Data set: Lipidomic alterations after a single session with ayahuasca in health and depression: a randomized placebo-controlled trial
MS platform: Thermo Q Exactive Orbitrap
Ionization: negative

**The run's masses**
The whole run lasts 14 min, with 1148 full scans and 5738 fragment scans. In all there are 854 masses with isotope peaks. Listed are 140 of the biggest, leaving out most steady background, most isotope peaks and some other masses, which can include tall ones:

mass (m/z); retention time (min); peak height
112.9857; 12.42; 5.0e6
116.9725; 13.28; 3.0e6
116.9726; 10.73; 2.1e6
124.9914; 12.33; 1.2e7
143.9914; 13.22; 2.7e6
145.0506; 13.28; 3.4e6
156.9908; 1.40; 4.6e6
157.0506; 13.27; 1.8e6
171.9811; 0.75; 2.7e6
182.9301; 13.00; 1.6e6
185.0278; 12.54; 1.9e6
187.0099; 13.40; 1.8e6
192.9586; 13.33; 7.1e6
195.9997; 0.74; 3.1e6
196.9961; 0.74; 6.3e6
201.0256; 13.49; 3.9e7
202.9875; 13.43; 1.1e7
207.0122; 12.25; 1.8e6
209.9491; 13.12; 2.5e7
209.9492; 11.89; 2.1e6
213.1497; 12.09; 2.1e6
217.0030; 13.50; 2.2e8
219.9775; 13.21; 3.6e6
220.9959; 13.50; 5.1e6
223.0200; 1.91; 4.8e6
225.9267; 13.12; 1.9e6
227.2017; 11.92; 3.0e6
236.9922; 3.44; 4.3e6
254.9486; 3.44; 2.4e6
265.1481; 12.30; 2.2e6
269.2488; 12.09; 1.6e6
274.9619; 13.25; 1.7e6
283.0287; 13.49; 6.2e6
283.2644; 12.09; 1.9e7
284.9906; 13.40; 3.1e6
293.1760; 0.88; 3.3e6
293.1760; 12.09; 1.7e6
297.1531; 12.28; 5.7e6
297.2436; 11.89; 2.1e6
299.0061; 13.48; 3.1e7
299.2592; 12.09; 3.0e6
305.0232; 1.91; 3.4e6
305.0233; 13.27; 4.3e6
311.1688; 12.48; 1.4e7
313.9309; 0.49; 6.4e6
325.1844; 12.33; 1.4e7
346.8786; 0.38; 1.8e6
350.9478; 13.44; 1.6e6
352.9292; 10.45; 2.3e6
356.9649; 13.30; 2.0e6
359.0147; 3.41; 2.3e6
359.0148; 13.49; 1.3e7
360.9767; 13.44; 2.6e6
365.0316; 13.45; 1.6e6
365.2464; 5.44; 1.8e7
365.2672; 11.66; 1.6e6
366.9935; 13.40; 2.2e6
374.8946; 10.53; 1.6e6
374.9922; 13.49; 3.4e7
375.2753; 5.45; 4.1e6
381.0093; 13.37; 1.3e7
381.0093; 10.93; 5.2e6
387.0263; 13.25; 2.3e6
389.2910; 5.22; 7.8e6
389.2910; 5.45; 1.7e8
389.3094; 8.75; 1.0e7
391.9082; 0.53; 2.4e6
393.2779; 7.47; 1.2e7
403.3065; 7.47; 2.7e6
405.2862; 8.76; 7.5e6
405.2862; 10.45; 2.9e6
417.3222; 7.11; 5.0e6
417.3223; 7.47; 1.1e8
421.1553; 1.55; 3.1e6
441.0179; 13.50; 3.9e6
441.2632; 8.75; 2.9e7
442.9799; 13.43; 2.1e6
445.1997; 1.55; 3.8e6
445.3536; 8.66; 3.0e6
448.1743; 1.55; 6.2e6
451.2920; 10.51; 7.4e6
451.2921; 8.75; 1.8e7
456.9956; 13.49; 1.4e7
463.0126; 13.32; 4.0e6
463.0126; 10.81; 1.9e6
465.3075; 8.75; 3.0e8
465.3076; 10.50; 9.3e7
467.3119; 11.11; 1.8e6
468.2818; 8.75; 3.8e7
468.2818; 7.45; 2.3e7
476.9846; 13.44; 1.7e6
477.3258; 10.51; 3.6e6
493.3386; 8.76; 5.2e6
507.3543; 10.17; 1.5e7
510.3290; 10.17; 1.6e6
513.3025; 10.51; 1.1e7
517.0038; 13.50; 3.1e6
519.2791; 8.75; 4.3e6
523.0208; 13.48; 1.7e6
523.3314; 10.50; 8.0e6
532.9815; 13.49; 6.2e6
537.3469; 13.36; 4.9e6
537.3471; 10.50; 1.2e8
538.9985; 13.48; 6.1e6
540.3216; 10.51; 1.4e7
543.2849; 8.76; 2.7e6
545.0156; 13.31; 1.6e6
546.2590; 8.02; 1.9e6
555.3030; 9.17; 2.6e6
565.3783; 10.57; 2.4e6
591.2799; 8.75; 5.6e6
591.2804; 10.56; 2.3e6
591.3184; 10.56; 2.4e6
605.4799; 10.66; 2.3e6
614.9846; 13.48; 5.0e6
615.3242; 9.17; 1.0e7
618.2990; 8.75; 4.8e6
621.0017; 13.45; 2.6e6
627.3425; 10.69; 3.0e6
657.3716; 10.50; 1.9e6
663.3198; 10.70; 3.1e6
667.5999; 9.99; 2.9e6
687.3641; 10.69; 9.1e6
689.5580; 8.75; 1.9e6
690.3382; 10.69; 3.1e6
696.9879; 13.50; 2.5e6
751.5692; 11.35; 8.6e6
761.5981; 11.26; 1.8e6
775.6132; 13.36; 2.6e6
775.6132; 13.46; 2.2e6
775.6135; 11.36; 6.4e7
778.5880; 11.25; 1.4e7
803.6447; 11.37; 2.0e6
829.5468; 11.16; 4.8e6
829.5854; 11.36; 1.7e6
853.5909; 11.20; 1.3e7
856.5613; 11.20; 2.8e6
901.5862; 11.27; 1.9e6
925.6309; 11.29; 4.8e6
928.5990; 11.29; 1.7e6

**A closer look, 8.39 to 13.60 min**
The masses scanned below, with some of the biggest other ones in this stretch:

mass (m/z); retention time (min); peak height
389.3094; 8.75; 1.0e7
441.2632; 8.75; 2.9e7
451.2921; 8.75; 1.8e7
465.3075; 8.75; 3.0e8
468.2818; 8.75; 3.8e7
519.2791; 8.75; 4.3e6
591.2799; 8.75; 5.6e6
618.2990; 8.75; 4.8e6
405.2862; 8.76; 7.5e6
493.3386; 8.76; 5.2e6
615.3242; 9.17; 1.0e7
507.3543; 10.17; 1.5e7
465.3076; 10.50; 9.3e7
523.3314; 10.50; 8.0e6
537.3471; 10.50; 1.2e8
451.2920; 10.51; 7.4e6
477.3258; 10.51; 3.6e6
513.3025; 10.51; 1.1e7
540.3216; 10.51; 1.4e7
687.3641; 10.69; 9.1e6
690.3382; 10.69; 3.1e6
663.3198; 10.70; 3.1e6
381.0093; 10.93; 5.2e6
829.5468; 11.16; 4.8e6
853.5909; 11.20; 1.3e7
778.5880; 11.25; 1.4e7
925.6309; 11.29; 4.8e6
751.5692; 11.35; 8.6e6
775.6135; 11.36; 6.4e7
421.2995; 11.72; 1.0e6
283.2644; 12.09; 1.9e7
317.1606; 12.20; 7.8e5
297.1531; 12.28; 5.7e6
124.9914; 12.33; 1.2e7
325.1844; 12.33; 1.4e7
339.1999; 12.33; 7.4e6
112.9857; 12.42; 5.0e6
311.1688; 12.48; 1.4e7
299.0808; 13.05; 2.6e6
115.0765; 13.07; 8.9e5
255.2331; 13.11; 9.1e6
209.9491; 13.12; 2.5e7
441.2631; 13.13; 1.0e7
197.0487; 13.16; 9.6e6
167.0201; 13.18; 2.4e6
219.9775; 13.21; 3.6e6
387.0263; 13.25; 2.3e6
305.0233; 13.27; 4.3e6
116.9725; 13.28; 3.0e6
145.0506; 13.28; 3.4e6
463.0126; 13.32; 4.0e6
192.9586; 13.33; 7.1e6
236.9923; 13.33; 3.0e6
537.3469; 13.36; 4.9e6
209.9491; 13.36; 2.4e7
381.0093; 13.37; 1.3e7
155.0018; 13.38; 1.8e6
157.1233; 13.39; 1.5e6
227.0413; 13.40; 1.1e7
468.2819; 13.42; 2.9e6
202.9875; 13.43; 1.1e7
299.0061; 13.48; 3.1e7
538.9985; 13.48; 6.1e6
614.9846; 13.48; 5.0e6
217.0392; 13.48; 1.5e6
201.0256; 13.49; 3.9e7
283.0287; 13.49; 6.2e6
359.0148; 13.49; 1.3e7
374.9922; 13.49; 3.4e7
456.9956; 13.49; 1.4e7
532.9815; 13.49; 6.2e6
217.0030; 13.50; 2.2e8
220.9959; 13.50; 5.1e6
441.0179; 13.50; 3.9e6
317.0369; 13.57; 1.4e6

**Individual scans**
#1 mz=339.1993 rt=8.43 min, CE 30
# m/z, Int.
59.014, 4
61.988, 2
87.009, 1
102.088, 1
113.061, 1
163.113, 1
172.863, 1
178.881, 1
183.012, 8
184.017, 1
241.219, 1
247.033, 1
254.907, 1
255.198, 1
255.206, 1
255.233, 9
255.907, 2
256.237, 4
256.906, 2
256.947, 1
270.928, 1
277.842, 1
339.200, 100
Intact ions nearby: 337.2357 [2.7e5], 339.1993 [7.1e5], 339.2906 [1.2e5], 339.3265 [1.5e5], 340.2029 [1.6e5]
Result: Ion formula probably C19H31O3S-.

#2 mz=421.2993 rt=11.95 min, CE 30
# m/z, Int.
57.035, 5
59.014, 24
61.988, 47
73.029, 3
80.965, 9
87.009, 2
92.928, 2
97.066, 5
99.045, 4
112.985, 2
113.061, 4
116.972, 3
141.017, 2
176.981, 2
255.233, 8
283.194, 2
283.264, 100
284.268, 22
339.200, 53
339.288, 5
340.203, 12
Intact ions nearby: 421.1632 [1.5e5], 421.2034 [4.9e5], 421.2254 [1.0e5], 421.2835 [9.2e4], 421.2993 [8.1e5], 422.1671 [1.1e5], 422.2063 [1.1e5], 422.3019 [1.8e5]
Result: By mass alone: 59.014 C2H3O2-, 57.035 C3H5O-. The spectrum may be mixed.

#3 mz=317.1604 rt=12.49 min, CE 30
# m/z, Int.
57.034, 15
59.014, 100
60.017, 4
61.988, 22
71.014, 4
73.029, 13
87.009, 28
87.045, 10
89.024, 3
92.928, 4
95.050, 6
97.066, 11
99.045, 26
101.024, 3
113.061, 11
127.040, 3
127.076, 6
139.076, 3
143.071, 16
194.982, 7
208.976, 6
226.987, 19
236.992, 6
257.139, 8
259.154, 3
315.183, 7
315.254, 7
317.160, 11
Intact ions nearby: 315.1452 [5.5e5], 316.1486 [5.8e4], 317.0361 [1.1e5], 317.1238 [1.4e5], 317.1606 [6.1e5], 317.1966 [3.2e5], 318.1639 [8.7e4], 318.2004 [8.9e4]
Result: Ion formula probably C15H25O7-. (p = 0.81).
Peaks: 57.034 C3H5O- | 59.014 C2H3O2- | 73.029 C3H5O2- | 87.009 C3H3O3- | 87.045 C4H7O2- | 95.050 C6H7O- | 97.066 C6H9O- | 99.045 C5H7O2- | 113.061 C6H9O2- | 127.076 C7H11O2- loss of C8H14O5 | 143.071 C7H11O3- loss of C8H14O4 | 257.139 C13H21O5- loss of C2H4O2 | 317.160 C15H25O7- precursor

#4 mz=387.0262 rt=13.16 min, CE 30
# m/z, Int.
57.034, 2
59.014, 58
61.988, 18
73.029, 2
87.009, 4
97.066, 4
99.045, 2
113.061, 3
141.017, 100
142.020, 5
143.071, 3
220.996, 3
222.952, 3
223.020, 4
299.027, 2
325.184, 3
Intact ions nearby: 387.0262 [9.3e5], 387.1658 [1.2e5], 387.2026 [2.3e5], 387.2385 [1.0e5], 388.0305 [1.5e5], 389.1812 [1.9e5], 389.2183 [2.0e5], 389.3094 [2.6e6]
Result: Reads as salt cluster ion (C10H15O10Na4-). (p = 0.86)

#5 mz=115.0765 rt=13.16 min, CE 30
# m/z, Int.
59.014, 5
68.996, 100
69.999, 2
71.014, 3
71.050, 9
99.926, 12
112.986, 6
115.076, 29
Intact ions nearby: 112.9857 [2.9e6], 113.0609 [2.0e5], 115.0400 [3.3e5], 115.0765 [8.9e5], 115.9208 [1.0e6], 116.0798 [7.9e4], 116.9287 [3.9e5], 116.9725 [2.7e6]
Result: C6H11O2-; most likely C6H12O2 as [M-H]-. No structure assigned. Much of the strong signal is not assigned to this ion.

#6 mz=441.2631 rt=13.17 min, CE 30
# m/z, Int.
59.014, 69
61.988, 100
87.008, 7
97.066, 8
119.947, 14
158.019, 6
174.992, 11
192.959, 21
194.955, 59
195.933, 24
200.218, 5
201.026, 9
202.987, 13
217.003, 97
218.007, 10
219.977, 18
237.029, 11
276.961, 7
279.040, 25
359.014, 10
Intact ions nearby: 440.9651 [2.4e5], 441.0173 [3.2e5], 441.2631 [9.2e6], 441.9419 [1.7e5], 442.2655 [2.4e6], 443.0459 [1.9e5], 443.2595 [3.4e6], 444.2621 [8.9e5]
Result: By mass alone: 97.066 C6H9O-, 87.008 C3H3O3-, 59.014 C2H3O2-.

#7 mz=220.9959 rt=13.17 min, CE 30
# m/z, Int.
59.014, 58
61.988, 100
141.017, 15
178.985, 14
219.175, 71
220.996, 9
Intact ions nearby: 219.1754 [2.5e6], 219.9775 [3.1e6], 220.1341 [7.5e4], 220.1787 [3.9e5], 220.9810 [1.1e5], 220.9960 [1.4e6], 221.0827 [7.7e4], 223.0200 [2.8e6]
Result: Losses from the precursor: C2H2O to 178.985. By mass alone: 59.014 C2H3O2-.

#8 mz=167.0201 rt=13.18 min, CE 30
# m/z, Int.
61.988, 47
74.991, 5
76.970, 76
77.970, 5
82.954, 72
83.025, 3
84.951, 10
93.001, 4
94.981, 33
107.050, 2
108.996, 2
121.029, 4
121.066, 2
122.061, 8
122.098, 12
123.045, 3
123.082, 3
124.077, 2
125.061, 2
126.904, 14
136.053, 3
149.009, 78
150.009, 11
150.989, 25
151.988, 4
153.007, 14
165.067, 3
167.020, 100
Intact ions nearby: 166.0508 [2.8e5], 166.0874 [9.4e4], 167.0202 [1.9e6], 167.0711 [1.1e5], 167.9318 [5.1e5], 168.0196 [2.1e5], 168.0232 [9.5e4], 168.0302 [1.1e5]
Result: Reads as magnesium adduct ion (MgC3H10NO3Cl-). (p = 0.72)

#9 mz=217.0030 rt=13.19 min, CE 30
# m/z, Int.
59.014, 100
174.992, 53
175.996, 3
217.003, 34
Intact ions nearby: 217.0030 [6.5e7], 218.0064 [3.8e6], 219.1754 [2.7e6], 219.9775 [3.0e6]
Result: Losses from the precursor: C2H2O to 174.992. By mass alone: 59.014 C2H3O2-.

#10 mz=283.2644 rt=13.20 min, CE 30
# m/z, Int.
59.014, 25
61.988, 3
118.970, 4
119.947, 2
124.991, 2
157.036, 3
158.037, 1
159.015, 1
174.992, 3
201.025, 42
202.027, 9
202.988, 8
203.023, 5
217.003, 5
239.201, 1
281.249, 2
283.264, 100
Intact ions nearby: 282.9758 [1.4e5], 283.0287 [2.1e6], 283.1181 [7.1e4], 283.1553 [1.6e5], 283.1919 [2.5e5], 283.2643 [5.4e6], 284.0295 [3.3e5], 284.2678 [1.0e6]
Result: C18H35O2-; most likely C18H36O2 as [M-H]-. No structure assigned.

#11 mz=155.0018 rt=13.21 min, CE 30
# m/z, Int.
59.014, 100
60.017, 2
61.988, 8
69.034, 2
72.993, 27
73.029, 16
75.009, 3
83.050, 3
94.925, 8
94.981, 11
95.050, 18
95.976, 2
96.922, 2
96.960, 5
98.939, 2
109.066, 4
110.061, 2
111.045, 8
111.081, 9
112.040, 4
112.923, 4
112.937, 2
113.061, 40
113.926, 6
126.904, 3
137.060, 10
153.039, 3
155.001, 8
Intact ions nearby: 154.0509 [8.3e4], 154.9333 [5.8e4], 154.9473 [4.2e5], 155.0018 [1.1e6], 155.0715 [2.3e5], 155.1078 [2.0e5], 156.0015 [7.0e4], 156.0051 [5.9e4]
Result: Ion formula probably C3H7O5S-. The call may need more than this one scan. (p = 0.84).
Peaks: 59.014 C2H3O2- loss of CH4O3S | 72.993 C2HO3- | 73.029 C3H5O2- loss of H2O3S | 94.981 CH3O3S- loss of C2H4O2 | 96.960 HO4S- loss of C3H6O | 155.001 C3H7O5S- precursor

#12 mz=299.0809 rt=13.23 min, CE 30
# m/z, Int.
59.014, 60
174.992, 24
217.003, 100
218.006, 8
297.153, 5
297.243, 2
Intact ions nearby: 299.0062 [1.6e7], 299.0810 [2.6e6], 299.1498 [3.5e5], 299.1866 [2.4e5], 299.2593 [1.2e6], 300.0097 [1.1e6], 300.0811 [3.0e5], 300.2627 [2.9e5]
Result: By mass alone: 59.014 C2H3O2-. Tentative formulas, best first: C10H19O8S-, score 0.30. The spectrum may be mixed.

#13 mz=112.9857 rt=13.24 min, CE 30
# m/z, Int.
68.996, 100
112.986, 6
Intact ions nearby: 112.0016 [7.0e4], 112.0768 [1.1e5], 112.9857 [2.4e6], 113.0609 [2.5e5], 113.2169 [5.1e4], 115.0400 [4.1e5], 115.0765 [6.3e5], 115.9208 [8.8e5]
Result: C2F3O2-; most likely C2HF3O2 as [M-H]-. No structure assigned. (p = 0.92). Class: Carboxylic acids and derivatives. This scan alone may not settle the call.
Peaks: 68.996 CF3- loss of CO2 | 112.986 C2F3O2- precursor
Ranked candidates for C2HF3O2 [M-H]-: Trifluoroacetic acid, O=C(O)C(F)(F)F, p=48% | 2,2-difluoro-2-hydroxyacetyl fluoride, O=C(F)C(O)(F)F, p=9% | difluoromethyl carbonofluoridate, O=C(F)OC(F)F, p=4% | none of these, p=39%

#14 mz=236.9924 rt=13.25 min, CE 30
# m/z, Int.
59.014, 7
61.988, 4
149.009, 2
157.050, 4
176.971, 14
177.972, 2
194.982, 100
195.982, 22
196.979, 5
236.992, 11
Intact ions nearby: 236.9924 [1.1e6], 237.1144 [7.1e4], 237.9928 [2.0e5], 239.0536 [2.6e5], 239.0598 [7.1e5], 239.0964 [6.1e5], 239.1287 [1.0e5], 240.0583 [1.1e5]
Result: Likely inorganic or metal-containing ion. (p = 0.80)

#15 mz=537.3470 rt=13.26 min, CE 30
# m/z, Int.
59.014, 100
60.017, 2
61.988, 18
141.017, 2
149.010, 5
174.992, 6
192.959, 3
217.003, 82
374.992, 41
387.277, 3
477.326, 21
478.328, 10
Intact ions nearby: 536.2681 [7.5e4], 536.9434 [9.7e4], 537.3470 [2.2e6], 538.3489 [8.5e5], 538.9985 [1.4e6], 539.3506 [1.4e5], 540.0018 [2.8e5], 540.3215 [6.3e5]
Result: Losses from the precursor: C2H4O2 to 477.326. By mass alone: 59.014 C2H3O2-.

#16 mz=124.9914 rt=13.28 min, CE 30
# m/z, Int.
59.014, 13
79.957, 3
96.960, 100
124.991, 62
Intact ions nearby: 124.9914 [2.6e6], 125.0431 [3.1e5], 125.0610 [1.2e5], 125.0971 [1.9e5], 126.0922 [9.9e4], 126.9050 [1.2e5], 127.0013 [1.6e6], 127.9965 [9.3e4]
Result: [M-H]- of C2H6O4S, probably Ethyl sulfate, CCOS(=O)(=O)O. (p = 0.88). Class: Organic sulfuric acids and derivatives.
Peaks: 59.014 C2H3O2- loss of H2O2S | 96.960 HO4S- hydrogen sulfate | 124.991 C2H5O4S- precursor
Ranked candidates for C2H6O4S [M-H]-: Ethyl sulfate, CCOS(=O)(=O)O, p=88% | none of these, p=12%

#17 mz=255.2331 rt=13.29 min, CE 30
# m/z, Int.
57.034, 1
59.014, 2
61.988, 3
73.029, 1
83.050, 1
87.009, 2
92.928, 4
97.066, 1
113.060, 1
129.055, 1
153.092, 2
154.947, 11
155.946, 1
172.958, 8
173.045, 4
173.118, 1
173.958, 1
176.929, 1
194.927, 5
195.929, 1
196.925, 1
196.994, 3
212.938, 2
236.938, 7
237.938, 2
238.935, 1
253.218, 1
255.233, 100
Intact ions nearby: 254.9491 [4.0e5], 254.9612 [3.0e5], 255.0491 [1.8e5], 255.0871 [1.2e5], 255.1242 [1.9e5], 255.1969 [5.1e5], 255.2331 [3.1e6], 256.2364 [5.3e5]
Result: The ion is C16H31O2-.

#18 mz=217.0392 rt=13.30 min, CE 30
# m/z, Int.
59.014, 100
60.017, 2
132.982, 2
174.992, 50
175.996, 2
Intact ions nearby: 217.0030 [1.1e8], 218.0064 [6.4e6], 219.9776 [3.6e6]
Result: Losses from the precursor: C3H6 to 174.992. By mass alone: 59.014 C2H3O2-. The spectrum may be mixed.

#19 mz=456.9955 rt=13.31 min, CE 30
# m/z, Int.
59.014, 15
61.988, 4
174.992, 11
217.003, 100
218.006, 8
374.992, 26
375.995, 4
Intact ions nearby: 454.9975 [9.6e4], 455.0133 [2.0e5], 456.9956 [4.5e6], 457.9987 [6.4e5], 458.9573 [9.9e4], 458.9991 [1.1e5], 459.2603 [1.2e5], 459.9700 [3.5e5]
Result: Likely metal adduct ion. (p = 0.57)

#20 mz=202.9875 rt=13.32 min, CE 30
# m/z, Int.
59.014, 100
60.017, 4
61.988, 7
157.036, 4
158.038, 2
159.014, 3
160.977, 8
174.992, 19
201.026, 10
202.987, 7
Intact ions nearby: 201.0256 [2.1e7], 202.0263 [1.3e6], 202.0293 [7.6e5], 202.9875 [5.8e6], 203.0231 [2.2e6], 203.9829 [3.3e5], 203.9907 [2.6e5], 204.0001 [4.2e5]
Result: Losses from the precursor: CO to 174.992. By mass alone: 59.014 C2H3O2-. Tentative formulas, best first: C3H9O6P2-, score 0.32.

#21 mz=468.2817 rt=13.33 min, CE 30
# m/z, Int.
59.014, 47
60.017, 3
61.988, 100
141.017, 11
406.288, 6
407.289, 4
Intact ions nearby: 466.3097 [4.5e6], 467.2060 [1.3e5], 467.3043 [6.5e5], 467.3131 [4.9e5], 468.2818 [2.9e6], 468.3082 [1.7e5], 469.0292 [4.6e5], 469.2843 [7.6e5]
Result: By mass alone: 59.014 C2H3O2-. Tentative formulas, best first: C21H42NO10-, score 0.83.

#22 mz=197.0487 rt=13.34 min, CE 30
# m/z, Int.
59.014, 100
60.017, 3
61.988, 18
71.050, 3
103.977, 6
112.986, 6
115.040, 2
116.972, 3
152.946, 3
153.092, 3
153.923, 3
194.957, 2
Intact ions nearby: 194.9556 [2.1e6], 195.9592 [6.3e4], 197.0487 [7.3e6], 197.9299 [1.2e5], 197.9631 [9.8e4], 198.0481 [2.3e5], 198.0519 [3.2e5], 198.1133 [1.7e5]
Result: By mass alone: 59.014 C2H3O2-. Tentative formulas, best first: C6H13O5S-, score 0.47.

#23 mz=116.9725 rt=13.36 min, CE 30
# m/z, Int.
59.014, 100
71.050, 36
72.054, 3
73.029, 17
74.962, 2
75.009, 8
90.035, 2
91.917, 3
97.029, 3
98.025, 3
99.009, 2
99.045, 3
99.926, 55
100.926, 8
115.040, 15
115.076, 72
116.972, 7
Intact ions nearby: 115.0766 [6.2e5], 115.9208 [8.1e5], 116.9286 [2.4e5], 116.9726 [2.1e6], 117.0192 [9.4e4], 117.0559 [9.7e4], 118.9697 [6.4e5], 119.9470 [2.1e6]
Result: No confident match or formula.

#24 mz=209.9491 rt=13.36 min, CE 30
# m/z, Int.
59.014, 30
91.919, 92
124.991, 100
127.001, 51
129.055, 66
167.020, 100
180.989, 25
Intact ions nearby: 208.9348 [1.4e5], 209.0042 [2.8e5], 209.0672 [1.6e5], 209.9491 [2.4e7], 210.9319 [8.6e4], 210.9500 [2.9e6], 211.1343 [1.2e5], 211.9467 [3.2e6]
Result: No confident match or formula.

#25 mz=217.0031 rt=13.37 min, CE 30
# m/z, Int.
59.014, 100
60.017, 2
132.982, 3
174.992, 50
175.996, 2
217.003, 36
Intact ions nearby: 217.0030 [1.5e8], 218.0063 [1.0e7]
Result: Losses from the precursor: C2H2O to 174.992. By mass alone: 59.014 C2H3O2-.

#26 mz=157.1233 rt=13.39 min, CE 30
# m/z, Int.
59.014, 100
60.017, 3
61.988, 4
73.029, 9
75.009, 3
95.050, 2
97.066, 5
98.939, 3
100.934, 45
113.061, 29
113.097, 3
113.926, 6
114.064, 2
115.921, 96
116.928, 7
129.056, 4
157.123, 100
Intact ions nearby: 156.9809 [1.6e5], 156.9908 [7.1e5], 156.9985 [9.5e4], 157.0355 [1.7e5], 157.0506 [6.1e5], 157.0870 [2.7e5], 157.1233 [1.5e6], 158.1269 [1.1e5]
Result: C9H17O2-; most likely C9H18O2 as [M-H]-. No structure assigned. The spectrum may be mixed.

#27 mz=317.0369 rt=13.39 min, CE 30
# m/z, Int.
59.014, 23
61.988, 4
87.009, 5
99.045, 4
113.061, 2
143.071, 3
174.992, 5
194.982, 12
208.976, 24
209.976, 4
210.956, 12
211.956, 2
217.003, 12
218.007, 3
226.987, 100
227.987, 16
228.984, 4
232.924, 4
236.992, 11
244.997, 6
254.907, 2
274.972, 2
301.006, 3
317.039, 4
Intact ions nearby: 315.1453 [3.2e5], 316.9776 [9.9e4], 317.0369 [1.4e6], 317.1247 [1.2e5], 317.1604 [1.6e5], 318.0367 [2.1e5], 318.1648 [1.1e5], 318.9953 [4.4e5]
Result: Likely inorganic or metal-containing ion. (p = 0.80)

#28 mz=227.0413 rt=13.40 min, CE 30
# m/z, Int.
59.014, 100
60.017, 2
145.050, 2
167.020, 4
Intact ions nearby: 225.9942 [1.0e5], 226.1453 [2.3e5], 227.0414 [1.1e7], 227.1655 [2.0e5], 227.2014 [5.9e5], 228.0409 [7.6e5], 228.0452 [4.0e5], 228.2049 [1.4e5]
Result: By mass alone: 59.014 C2H3O2-. Tentative formulas, best first: C7H15O4S2-, score 0.55; C6H11O9-, score 0.42. If right, neutral C7H16O4S2, [M-H]-.

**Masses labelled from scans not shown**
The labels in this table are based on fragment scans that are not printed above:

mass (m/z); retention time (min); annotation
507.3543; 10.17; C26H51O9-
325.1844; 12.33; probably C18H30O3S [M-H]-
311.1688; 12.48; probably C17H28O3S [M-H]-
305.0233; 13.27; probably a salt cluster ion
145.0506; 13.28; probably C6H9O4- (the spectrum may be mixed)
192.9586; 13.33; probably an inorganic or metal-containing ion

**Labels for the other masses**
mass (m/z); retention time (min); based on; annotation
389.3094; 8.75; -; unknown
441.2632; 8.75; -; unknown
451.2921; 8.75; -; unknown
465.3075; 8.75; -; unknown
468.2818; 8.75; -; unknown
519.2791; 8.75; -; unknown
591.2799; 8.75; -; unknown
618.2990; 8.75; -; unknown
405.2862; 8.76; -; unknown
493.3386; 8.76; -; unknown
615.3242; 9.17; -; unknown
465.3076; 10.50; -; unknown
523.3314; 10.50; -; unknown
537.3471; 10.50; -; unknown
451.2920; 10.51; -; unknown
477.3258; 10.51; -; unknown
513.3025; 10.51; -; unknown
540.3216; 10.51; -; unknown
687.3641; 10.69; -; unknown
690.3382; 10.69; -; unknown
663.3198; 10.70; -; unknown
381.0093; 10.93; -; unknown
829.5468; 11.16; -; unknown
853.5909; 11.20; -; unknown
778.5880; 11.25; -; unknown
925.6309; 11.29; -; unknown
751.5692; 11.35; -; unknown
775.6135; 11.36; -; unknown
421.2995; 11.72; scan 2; unknown
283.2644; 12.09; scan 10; probably C18H36O2 [M-H]-
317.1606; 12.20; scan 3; tentatively C15H25O7-
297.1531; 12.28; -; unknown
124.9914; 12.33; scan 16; likely Ethyl sulfate, C2H6O4S [M-H]-
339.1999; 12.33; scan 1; tentatively C19H31O3S-
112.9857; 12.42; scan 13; probably C2HF3O2 [M-H]-
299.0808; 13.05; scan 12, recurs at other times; unknown (perhaps background, or a peak's tail)
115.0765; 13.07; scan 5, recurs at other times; probably C6H12O2 [M-H]- (the spectrum may be mixed) (perhaps background, or a peak's tail)
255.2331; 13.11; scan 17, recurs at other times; probably C16H31O2- (perhaps background, or a peak's tail)
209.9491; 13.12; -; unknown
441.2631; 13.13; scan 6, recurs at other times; unknown (perhaps background, or a peak's tail)
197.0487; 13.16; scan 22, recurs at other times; unknown (perhaps background, or a peak's tail)
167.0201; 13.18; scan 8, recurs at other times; probably a magnesium adduct ion (perhaps background, or a peak's tail)
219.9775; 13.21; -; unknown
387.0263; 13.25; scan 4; probably a salt cluster ion
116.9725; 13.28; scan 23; unknown
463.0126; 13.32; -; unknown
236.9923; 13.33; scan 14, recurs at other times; probably an inorganic or metal-containing ion (perhaps background, or a peak's tail)
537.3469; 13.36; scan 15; unknown
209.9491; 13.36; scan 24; unknown
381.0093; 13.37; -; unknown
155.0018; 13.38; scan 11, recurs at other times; tentatively C3H7O5S- (perhaps background, or a peak's tail)
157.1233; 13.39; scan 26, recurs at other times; probably C9H18O2 [M-H]- (the spectrum may be mixed) (perhaps background, or a peak's tail)
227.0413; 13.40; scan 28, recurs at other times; unknown (perhaps background, or a peak's tail)
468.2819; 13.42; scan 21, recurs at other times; unknown (perhaps background, or a peak's tail)
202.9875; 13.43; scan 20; unknown
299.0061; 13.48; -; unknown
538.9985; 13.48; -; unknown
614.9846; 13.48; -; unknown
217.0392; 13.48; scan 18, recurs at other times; unknown (perhaps background, or a peak's tail)
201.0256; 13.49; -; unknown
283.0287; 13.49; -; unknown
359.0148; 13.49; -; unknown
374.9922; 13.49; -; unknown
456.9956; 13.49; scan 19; probably a metal adduct ion
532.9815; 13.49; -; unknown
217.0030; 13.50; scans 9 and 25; unknown
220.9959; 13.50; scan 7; unknown
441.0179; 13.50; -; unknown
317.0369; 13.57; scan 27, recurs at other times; probably an inorganic or metal-containing ion (perhaps background, or a peak's tail)